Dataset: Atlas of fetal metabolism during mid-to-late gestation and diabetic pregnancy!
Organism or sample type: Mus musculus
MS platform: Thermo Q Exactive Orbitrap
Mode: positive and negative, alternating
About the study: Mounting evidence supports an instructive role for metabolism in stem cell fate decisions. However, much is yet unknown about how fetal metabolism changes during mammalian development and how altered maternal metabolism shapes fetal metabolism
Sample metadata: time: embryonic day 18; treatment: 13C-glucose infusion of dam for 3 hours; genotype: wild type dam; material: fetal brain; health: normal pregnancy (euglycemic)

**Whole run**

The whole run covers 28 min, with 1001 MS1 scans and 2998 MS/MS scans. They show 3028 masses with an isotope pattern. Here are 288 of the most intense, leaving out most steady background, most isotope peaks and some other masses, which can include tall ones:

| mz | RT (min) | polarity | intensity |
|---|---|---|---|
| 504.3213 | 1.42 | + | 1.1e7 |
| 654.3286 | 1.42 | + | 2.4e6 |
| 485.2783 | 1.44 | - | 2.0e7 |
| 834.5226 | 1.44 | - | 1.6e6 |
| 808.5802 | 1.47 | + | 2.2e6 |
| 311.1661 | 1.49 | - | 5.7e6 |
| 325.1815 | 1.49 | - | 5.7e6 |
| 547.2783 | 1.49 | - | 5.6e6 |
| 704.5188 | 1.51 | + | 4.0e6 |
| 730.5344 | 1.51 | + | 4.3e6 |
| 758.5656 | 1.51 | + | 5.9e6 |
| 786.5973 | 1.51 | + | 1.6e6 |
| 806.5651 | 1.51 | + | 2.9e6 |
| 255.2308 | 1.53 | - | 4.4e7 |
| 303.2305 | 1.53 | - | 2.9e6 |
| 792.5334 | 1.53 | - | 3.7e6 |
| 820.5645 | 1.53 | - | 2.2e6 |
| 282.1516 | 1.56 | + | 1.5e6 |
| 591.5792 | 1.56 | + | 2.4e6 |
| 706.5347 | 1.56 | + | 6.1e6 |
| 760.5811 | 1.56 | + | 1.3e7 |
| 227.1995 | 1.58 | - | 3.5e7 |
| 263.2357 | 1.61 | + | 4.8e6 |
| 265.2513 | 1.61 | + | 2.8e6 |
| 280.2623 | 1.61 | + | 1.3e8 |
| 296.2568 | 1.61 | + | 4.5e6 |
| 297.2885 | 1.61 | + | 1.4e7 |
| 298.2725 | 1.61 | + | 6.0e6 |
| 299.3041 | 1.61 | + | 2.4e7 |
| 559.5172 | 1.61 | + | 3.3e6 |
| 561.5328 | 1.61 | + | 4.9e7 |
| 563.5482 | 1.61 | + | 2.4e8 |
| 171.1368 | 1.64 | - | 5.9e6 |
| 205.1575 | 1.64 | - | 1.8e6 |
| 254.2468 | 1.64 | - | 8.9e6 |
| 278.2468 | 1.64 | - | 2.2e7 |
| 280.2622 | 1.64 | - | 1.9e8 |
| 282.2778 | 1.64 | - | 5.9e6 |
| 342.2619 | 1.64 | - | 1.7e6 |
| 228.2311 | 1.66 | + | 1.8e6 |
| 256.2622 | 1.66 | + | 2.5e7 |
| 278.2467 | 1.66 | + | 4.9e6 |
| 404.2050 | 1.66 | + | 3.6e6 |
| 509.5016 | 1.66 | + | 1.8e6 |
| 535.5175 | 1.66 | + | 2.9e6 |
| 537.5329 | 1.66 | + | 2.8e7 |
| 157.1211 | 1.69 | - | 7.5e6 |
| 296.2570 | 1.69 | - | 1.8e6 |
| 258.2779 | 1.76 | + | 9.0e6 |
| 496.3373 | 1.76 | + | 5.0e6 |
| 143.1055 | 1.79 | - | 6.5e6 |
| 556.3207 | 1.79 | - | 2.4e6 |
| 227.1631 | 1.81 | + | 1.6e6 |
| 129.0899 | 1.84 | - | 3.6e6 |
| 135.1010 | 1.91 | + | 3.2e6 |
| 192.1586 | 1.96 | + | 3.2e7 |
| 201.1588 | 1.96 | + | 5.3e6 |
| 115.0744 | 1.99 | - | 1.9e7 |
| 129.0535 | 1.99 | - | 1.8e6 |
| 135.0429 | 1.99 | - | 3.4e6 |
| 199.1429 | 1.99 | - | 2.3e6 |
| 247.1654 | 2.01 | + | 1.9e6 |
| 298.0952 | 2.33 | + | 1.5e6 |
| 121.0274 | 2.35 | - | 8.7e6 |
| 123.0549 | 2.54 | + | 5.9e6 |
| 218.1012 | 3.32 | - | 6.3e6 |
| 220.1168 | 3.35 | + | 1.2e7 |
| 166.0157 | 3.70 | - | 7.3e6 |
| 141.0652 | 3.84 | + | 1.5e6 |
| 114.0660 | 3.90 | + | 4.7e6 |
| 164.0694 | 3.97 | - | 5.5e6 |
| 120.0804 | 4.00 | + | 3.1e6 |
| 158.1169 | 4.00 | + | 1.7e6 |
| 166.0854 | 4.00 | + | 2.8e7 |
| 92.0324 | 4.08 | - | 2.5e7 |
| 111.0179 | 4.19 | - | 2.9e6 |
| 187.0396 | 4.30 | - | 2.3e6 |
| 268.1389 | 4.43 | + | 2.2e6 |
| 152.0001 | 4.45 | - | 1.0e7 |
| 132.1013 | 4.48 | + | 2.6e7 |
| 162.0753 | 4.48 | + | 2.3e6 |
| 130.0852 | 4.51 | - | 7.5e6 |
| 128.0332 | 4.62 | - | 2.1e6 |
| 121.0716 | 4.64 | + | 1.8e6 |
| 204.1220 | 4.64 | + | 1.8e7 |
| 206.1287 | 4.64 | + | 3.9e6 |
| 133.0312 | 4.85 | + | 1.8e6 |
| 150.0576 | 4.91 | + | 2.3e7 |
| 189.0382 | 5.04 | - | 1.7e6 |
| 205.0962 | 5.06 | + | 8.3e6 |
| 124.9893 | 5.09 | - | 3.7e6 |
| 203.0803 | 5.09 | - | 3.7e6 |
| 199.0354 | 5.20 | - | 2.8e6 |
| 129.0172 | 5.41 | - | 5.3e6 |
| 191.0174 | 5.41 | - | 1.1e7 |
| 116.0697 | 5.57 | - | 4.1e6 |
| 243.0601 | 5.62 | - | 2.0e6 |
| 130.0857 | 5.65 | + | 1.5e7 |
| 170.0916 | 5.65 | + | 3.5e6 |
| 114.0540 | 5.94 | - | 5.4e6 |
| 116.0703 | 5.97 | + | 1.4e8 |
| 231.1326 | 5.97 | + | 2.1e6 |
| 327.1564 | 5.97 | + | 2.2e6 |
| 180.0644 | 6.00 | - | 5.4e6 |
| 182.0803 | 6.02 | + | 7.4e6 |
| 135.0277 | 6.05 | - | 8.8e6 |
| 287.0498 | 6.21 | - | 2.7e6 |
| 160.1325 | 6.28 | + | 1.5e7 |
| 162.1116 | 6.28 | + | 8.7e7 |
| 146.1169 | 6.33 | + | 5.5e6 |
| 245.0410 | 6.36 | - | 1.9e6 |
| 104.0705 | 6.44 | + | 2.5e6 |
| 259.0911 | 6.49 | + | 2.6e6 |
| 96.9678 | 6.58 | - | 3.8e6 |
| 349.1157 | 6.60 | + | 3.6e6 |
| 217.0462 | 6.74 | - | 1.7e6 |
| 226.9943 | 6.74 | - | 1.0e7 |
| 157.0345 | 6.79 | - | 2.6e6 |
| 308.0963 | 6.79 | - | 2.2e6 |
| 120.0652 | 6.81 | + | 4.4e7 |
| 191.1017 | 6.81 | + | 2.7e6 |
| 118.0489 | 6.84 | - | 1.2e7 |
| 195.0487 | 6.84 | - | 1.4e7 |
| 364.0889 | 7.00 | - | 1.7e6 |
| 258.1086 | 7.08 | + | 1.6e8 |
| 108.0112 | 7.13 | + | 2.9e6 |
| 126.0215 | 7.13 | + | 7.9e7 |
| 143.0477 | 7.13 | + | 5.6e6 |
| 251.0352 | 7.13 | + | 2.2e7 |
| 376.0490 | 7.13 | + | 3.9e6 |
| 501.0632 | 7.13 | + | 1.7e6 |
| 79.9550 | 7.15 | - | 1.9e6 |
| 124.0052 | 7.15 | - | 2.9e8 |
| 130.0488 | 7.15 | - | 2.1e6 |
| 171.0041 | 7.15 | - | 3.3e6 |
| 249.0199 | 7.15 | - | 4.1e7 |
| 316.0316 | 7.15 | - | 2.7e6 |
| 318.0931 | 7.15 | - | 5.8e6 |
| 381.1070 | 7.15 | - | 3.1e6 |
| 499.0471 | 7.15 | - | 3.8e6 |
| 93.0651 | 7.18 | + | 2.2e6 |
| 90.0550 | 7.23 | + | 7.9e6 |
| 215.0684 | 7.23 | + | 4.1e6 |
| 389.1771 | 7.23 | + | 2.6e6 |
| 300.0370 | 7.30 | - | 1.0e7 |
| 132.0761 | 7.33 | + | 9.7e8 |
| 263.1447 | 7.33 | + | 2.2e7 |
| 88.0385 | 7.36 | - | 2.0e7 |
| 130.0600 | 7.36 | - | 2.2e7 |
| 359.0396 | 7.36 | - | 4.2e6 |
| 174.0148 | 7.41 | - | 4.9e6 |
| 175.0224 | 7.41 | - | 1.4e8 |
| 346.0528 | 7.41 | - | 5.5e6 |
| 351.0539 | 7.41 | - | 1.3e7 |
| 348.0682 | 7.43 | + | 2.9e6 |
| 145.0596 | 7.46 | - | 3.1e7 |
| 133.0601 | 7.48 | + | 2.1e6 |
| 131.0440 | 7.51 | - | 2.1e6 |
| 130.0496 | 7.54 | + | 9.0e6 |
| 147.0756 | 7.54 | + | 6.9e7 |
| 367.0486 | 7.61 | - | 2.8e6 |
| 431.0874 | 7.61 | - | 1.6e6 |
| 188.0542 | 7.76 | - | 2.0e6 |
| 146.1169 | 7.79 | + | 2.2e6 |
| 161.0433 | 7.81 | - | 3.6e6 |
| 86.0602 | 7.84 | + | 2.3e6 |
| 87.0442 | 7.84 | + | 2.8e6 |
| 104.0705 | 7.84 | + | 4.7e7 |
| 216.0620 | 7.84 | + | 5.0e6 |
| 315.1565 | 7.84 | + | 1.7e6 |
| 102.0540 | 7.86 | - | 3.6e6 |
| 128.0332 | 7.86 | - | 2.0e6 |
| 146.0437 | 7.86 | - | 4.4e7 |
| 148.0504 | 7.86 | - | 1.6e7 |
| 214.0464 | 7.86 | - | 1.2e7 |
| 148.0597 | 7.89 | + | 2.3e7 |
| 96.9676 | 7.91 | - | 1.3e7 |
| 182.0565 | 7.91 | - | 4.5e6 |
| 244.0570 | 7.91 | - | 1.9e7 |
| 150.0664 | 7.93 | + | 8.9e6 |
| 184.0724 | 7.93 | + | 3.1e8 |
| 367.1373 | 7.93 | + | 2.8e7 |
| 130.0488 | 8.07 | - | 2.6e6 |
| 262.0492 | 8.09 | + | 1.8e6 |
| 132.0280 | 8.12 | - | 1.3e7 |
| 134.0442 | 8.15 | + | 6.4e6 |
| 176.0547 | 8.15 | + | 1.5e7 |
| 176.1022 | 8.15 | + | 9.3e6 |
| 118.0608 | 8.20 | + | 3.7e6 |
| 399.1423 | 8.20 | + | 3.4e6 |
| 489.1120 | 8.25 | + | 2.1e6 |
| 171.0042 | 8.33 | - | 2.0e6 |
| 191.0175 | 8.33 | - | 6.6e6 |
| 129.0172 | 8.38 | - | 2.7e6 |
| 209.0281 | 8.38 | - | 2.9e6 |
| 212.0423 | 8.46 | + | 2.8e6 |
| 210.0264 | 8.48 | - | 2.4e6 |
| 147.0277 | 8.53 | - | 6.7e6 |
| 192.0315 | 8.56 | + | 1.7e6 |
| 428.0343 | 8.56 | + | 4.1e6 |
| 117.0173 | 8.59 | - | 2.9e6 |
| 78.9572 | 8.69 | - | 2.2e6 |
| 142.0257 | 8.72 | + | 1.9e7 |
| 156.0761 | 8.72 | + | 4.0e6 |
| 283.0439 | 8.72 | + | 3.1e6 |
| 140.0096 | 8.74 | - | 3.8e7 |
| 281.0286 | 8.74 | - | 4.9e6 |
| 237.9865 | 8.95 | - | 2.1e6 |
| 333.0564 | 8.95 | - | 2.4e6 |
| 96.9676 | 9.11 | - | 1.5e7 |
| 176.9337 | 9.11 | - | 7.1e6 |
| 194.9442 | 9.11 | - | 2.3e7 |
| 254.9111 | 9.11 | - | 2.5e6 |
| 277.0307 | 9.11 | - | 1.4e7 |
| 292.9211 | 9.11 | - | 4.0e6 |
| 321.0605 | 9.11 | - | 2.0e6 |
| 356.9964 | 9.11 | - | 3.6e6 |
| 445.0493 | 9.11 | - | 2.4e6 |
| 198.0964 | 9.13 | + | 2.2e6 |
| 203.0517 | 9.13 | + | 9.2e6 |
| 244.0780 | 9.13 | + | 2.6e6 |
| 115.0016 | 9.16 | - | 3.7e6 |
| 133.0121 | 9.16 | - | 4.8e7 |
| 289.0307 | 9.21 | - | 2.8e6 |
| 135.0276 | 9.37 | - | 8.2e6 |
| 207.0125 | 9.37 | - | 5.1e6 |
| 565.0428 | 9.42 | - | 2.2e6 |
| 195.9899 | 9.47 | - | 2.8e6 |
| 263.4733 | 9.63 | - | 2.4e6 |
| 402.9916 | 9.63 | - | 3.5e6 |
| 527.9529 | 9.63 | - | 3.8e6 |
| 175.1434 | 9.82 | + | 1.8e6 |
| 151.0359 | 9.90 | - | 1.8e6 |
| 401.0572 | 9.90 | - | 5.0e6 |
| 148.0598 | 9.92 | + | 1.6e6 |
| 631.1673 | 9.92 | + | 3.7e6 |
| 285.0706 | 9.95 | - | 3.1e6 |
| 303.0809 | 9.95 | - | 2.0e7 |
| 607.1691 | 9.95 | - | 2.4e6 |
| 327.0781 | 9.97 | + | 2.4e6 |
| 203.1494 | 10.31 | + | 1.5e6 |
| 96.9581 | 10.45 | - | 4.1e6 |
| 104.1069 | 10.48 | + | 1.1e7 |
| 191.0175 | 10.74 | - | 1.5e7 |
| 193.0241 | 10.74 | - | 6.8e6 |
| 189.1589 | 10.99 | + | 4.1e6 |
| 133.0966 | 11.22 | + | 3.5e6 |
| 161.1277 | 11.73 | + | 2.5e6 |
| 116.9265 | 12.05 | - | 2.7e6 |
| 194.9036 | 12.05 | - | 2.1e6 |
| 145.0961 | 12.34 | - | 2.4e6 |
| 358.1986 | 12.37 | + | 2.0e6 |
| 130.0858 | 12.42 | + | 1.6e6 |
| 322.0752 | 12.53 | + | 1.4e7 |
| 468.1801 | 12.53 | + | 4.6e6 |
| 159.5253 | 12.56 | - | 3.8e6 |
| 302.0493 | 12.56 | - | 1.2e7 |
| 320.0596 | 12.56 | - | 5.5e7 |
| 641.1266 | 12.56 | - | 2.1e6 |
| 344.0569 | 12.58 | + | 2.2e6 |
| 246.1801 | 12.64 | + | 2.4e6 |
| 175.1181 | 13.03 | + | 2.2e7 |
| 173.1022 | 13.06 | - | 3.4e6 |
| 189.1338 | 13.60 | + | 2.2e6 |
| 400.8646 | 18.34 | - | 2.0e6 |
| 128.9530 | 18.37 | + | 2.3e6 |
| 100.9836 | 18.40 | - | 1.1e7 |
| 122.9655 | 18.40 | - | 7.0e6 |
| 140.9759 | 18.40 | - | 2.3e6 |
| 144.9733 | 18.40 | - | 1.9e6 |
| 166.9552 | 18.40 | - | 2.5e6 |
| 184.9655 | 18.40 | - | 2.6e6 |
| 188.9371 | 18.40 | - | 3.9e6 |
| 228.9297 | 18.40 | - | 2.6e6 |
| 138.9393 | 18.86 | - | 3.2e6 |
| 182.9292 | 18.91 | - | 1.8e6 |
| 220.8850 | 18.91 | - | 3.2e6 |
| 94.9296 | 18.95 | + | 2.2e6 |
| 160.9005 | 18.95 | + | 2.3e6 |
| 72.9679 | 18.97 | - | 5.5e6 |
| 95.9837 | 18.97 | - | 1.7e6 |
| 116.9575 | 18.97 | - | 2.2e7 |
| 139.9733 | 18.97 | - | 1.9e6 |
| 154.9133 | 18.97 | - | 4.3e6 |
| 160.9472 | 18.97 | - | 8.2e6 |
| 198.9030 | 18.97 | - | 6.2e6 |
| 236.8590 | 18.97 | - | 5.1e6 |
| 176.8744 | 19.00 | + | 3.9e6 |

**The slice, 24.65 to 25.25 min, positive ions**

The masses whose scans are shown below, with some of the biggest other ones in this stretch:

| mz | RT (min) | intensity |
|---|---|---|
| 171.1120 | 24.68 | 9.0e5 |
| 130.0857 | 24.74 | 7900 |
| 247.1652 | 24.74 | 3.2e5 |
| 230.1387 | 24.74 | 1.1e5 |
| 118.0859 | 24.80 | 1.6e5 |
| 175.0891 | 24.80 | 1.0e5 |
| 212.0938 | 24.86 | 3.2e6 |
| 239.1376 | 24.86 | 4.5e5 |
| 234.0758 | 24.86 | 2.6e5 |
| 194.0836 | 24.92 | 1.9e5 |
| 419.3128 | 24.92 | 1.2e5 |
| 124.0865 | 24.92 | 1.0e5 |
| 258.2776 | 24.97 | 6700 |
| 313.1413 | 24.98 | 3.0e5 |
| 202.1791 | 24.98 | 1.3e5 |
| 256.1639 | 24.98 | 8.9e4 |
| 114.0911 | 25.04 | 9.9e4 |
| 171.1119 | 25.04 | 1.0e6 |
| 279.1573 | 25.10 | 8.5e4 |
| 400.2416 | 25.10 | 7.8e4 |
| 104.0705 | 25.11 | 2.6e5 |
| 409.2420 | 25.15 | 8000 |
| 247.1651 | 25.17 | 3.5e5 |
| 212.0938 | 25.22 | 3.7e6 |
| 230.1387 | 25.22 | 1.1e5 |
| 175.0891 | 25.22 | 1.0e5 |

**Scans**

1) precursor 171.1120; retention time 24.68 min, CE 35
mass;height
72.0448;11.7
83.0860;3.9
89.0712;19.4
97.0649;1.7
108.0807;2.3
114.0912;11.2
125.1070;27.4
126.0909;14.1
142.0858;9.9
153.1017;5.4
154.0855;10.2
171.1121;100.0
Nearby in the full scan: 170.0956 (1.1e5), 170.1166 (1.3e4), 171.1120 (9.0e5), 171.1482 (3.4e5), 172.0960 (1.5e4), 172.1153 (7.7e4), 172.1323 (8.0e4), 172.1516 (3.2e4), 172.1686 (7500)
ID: Ion formula C8H15N2O2+; adduct and structure open.
Candidates for C8H14N2O2 [M+H]+, with the chance of each:
  1,5-diazecane-2,6-dione, O=C1CCCCNC(=O)CCN1: 0.10
  none of these: 0.90

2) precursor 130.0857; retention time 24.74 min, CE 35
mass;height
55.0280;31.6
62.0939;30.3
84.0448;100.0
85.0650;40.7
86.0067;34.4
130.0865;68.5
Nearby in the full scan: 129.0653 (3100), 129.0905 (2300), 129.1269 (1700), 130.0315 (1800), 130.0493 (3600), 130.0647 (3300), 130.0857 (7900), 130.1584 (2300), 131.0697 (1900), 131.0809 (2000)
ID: Ion formula C6H12NO2+; adduct and structure open.

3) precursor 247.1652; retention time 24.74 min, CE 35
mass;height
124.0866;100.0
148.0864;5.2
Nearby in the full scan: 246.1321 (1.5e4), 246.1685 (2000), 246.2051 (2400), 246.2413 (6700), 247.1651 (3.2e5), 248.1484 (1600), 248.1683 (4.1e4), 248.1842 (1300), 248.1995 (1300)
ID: Ion formula probably C12H19N6+.

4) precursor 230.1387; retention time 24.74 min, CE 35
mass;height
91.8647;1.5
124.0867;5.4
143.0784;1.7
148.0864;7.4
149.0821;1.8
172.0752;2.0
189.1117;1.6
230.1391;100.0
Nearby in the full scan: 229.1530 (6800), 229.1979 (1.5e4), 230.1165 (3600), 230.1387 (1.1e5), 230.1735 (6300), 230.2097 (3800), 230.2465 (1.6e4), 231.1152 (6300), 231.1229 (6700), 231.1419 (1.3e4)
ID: Ion formula C12H16N5+; adduct and structure open. Class: Diazines.

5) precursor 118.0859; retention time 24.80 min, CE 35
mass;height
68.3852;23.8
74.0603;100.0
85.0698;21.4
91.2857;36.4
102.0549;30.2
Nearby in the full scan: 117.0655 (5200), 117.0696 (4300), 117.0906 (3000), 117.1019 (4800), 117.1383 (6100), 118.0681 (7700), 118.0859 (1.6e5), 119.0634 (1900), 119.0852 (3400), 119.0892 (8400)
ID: Ion formula C5H12NO2+; adduct and structure open.

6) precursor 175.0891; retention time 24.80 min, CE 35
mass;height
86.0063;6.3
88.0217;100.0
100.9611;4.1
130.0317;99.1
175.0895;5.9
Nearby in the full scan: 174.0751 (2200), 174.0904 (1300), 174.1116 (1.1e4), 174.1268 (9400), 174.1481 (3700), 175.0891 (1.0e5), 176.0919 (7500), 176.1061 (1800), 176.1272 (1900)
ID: Losses from the precursor: C2H7N to 130.0317. Fragment formulas: 130.0317 C5H8NOS+, 88.0217 C3H6NS+, 86.0063 C3H4NS+. [M+H]+ of C7H14N2OS; best candidate, uncertain: N,N-dimethylmorpholine-4-carbothioamide, CN(C)C(=S)N1CCOCC1.
Candidates for C7H14N2OS [M+H]+, with the chance of each:
  N,N-dimethylmorpholine-4-carbothioamide, CN(C)C(=S)N1CCOCC1: 0.59
  none of these: 0.41

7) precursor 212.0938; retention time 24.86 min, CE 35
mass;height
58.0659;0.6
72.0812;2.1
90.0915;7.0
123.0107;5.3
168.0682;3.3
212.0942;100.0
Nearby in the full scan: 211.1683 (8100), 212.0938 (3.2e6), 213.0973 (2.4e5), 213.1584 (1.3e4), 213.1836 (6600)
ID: Ion formula C7H18NO4S+; adduct and structure open. Class: Organic sulfonic acids and derivatives.

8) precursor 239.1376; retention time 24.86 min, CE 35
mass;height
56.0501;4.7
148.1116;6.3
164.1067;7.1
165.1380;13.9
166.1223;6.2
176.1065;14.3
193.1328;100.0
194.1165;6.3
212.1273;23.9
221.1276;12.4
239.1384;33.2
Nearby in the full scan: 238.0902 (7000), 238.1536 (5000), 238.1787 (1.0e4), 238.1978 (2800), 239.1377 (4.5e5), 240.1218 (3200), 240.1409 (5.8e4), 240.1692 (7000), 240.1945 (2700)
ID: Ion formula C12H19N2O3+; adduct and structure open.
Candidates for C12H18N2O3 [M+H]+, with the chance of each:
  O=C(O)C1C2CNCC(C2)C2CCCC(=O)N21: 0.04
  2-amino-6-(2-formyl-5-methylpyrrol-1-yl)hexanoic acid, Cc1ccc(C=O)n1CCCCC(N)C(=O)O (in silico): 0.04
  O=C(O)C1CC2(CN1)CC1(CCCC1)NC2=O: 0.03
  none of these: 0.89

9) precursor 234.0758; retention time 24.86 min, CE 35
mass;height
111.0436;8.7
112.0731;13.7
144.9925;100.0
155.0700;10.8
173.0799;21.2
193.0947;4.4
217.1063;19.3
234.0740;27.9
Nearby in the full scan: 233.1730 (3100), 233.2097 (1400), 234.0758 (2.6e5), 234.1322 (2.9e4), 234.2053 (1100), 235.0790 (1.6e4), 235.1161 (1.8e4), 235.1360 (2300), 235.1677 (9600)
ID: Peaks explained: 144.9925 C3H6NaO3S+, 112.0731 C4H11NNaO+. [M+Na]+ of C7H17NO4S; best candidate, uncertain: C[N+](C)(CCO)CCCS(=O)(=O)[O-].
Candidates for C7H17NO4S [M+Na]+, with the chance of each:
  C[N+](C)(CCO)CCCS(=O)(=O)[O-]: 0.59
  none of these: 0.41

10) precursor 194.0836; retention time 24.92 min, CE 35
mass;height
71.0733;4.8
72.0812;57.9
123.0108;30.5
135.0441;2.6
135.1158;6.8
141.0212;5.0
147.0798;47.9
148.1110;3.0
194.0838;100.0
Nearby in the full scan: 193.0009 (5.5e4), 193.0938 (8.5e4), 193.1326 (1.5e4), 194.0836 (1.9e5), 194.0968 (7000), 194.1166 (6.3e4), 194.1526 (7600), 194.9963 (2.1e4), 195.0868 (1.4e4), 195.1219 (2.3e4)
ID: C7H16NO3S+; most likely C7H17NO4S as [M+H-H2O]+. No structure assigned. This scan alone may not settle the call.
Candidates for C7H17NO4S [M+H-H2O]+, with the chance of each:
  3-[2-hydroxypropyl(methyl)amino]propane-1-sulfonic acid, CC(O)CN(C)CCCS(=O)(=O)O: 0.32
  none of these: 0.68

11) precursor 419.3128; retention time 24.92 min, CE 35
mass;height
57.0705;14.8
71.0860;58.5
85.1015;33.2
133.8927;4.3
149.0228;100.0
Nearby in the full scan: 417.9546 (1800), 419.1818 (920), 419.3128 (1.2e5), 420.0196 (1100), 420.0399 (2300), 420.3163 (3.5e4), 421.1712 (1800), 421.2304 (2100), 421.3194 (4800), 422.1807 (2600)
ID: Precursor ion composition C26H43O4+; no structure assigned.

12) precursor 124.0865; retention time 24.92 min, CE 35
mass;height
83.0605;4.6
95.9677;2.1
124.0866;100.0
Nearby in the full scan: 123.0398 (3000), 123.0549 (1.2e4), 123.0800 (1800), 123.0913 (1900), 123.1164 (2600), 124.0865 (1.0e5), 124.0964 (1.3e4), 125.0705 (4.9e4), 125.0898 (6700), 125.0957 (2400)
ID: Ion formula C6H10N3+; adduct and structure open. This scan alone may not settle the call.

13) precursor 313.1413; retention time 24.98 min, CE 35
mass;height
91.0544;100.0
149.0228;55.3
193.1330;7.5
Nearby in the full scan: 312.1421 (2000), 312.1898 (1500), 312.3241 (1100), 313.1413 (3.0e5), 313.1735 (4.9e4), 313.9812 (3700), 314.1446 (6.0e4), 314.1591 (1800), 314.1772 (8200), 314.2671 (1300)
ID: [M+H]+ of C19H20O4; probably Benzyl butyl phthalate, CCCCOC(=O)c1ccccc1C(=O)OCc1ccccc1 or a near isomer.

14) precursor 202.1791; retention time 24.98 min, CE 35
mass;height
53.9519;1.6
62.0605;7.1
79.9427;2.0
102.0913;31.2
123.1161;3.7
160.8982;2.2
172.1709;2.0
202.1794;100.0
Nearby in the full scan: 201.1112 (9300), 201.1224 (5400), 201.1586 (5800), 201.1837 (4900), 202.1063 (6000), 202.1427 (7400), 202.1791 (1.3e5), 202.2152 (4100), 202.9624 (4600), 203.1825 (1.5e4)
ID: [M+H]+ of C11H23NO2, probably 4-Hydroxy-1-(2-hydroxyethyl)-2,2,6,6-tetramethylpiperidine, CC1(C)CC(O)CC(C)(C)N1CCO. Class: Piperidines.
Candidates for C11H23NO2 [M+H]+, with the chance of each:
  4-Hydroxy-1-(2-hydroxyethyl)-2,2,6,6-tetramethylpiperidine, CC1(C)CC(O)CC(C)(C)N1CCO: 0.77
  1-(2-hydroxyethyl)-2,2,5,6-tetramethylpiperidin-4-ol, CC1C(O)CC(C)(C)N(CCO)C1C: 0.04
  1-(2-hydroxyethyl)-2,2,5,5-tetramethylpiperidin-4-ol, CC1(C)CN(CCO)C(C)(C)CC1O: 0.04
  none of these: 0.15

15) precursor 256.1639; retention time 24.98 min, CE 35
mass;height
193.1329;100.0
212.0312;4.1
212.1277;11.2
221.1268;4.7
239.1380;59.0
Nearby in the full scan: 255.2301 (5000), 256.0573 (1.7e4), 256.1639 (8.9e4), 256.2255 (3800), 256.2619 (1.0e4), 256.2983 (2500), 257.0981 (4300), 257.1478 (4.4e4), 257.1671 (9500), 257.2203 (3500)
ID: C12H22N3O3+; most likely C12H18N2O3 as [M+NH4]+. No structure assigned.

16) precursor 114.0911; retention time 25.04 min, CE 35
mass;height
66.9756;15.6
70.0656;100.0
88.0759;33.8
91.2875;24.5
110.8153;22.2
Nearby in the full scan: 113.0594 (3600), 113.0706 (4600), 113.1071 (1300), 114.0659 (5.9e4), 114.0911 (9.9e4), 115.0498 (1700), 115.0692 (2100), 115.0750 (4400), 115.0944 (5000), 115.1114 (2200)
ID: Assigned product ions: 88.0759 C4H10NO+, 70.0656 C4H8N+. Ion formula probably C6H12NO+.

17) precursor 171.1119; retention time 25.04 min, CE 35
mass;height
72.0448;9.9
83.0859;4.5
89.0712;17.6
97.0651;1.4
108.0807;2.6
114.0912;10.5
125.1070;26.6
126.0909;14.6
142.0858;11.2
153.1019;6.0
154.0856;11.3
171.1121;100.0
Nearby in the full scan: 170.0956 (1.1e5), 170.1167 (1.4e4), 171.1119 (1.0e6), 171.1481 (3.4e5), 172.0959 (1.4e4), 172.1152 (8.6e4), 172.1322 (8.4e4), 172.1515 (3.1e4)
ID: Ion formula C8H15N2O2+; adduct and structure open.
Candidates for C8H14N2O2 [M+H]+, with the chance of each:
  1,5-diazecane-2,6-dione, O=C1CCCCNC(=O)CCN1: 0.10
  none of these: 0.90

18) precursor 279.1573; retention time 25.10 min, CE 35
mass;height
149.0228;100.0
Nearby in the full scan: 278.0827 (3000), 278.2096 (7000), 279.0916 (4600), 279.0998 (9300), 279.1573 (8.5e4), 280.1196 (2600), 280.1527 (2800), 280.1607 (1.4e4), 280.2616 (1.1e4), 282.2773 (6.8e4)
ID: C16H23O4+; most likely C16H22O4 as [M+H]+. No structure assigned. Class: Benzene and substituted derivatives.
Candidates for C16H22O4 [M+H]+, with the chance of each:
  Diisobutyl phthalate, CC(C)COC(=O)c1ccccc1C(=O)OCC(C)C: 0.29
  Dibutyl phthalate, CCCCOC(=O)c1ccccc1C(=O)OCCCC: 0.08
  MEHP, CCCCC(CC)COC(=O)c1ccccc1C(=O)O: 0.04
  none of these: 0.59

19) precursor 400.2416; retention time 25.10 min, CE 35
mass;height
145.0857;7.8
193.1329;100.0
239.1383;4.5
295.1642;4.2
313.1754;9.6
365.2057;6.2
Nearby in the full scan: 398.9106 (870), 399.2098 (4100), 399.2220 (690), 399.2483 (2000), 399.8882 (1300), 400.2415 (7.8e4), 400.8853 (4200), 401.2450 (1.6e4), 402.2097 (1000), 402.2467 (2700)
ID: By mass alone: 145.0857 C7H13O3+. Formula candidates: C19H34N3O6+, score 0.86. If right, neutral C19H33N3O6, [M+H]+. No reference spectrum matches.

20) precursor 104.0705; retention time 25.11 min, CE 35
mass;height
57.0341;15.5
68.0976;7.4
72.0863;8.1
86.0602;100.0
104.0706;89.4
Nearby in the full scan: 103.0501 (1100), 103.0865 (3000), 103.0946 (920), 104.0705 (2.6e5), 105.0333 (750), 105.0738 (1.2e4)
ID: Losses from the precursor: H2O to 86.0602. Ion formula probably C4H10NO2+.

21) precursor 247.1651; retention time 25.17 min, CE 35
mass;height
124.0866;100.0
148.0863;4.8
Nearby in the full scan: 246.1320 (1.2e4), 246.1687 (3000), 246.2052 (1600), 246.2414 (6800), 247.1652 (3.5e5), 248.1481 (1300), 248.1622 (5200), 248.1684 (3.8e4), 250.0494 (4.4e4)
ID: Ion formula probably C12H19N6+.

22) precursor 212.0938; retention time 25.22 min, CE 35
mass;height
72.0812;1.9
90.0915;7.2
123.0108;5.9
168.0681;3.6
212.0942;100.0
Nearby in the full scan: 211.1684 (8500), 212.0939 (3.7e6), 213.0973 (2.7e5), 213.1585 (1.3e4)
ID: Peaks explained: 123.0108 C3H7O3S+, 90.0915 C4H12NO+. Ion formula C7H18NO4S+; adduct and structure open. Class: Organic sulfonic acids and derivatives.

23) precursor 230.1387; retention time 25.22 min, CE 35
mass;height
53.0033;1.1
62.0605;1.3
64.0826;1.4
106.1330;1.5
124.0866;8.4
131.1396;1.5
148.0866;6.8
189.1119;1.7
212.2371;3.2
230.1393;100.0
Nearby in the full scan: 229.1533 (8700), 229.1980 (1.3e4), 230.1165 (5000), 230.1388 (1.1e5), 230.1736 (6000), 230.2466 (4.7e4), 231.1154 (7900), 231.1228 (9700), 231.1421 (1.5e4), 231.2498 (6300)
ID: Ion formula C12H16N5+; adduct and structure open. This scan alone may not settle the call.

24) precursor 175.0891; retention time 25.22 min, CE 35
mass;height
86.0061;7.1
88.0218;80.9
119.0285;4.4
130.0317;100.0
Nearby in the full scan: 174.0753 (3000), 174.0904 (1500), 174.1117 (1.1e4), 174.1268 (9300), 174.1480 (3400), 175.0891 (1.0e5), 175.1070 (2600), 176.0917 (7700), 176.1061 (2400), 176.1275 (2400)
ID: Losses from the precursor: C2H7N to 130.0317. [M+H]+ of C7H14N2OS; best candidate, uncertain: N,N-dimethylmorpholine-4-carbothioamide, CN(C)C(=S)N1CCOCC1.
Candidates for C7H14N2OS [M+H]+, with the chance of each:
  N,N-dimethylmorpholine-4-carbothioamide, CN(C)C(=S)N1CCOCC1: 0.59
  none of these: 0.41

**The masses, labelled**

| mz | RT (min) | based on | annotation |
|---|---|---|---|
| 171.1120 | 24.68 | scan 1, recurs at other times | C8H15N2O2+ (perhaps background, or a peak's tail) |
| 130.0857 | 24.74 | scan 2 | C6H12NO2+ |
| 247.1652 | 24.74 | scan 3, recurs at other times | tentatively C12H19N6+ (perhaps background, or a peak's tail) |
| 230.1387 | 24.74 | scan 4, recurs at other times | C12H16N5+ (perhaps background, or a peak's tail) |
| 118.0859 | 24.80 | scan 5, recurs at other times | C5H12NO2+ (perhaps background, or a peak's tail) |
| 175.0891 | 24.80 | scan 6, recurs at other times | tentatively N,N-dimethylmorpholine-4-carbothioamide, C7H14N2OS [M+H]+ (perhaps background, or a peak's tail) |
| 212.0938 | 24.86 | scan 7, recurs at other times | C7H18NO4S+ (perhaps background, or a peak's tail) |
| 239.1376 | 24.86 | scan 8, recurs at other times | C12H19N2O3+ (perhaps background, or a peak's tail) |
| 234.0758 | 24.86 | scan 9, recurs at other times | tentatively C[N+](C)(CCO)CCCS(=O)(=O)[O-], C7H17NO4S [M+Na]+, usually a lab contaminant (perhaps background, or a peak's tail) |
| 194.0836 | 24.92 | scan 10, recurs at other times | probably C7H17NO4S [M+H-H2O]+ (perhaps background, or a peak's tail) |
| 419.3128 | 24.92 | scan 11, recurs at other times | C26H43O4+ (perhaps background, or a peak's tail) |
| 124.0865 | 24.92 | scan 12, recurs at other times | probably C6H10N3+ (perhaps background, or a peak's tail) |
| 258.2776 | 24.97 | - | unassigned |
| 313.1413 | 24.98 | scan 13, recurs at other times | likely Benzyl butyl phthalate or an isomer, C19H20O4 [M+H]+, usually a lab contaminant (perhaps background, or a peak's tail) |
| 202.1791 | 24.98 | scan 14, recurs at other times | likely 4-Hydroxy-1-(2-hydroxyethyl)-2,2,6,6-tetramethylpiperidine, C11H23NO2 [M+H]+, usually a lab contaminant (perhaps background, or a peak's tail) |
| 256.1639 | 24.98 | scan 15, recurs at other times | probably C12H18N2O3 [M+NH4]+ (perhaps background, or a peak's tail) |
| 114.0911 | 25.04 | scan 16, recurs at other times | tentatively C6H12NO+ (perhaps background, or a peak's tail) |
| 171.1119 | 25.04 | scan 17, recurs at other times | C8H15N2O2+ (perhaps background, or a peak's tail) |
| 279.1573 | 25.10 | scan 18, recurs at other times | probably C16H22O4 [M+H]+ (perhaps background, or a peak's tail) |
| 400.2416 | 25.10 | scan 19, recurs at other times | unassigned (perhaps background, or a peak's tail) |
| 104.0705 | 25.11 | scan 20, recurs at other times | tentatively C4H10NO2+ (perhaps background, or a peak's tail) |
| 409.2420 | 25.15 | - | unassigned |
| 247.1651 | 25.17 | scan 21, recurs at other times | tentatively C12H19N6+ (perhaps background, or a peak's tail) |
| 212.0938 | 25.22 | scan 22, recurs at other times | C7H18NO4S+ (perhaps background, or a peak's tail) |
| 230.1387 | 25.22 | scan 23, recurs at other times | probably C12H16N5+ (perhaps background, or a peak's tail) |
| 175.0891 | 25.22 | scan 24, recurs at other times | tentatively N,N-dimethylmorpholine-4-carbothioamide, C7H14N2OS [M+H]+ (perhaps background, or a peak's tail) |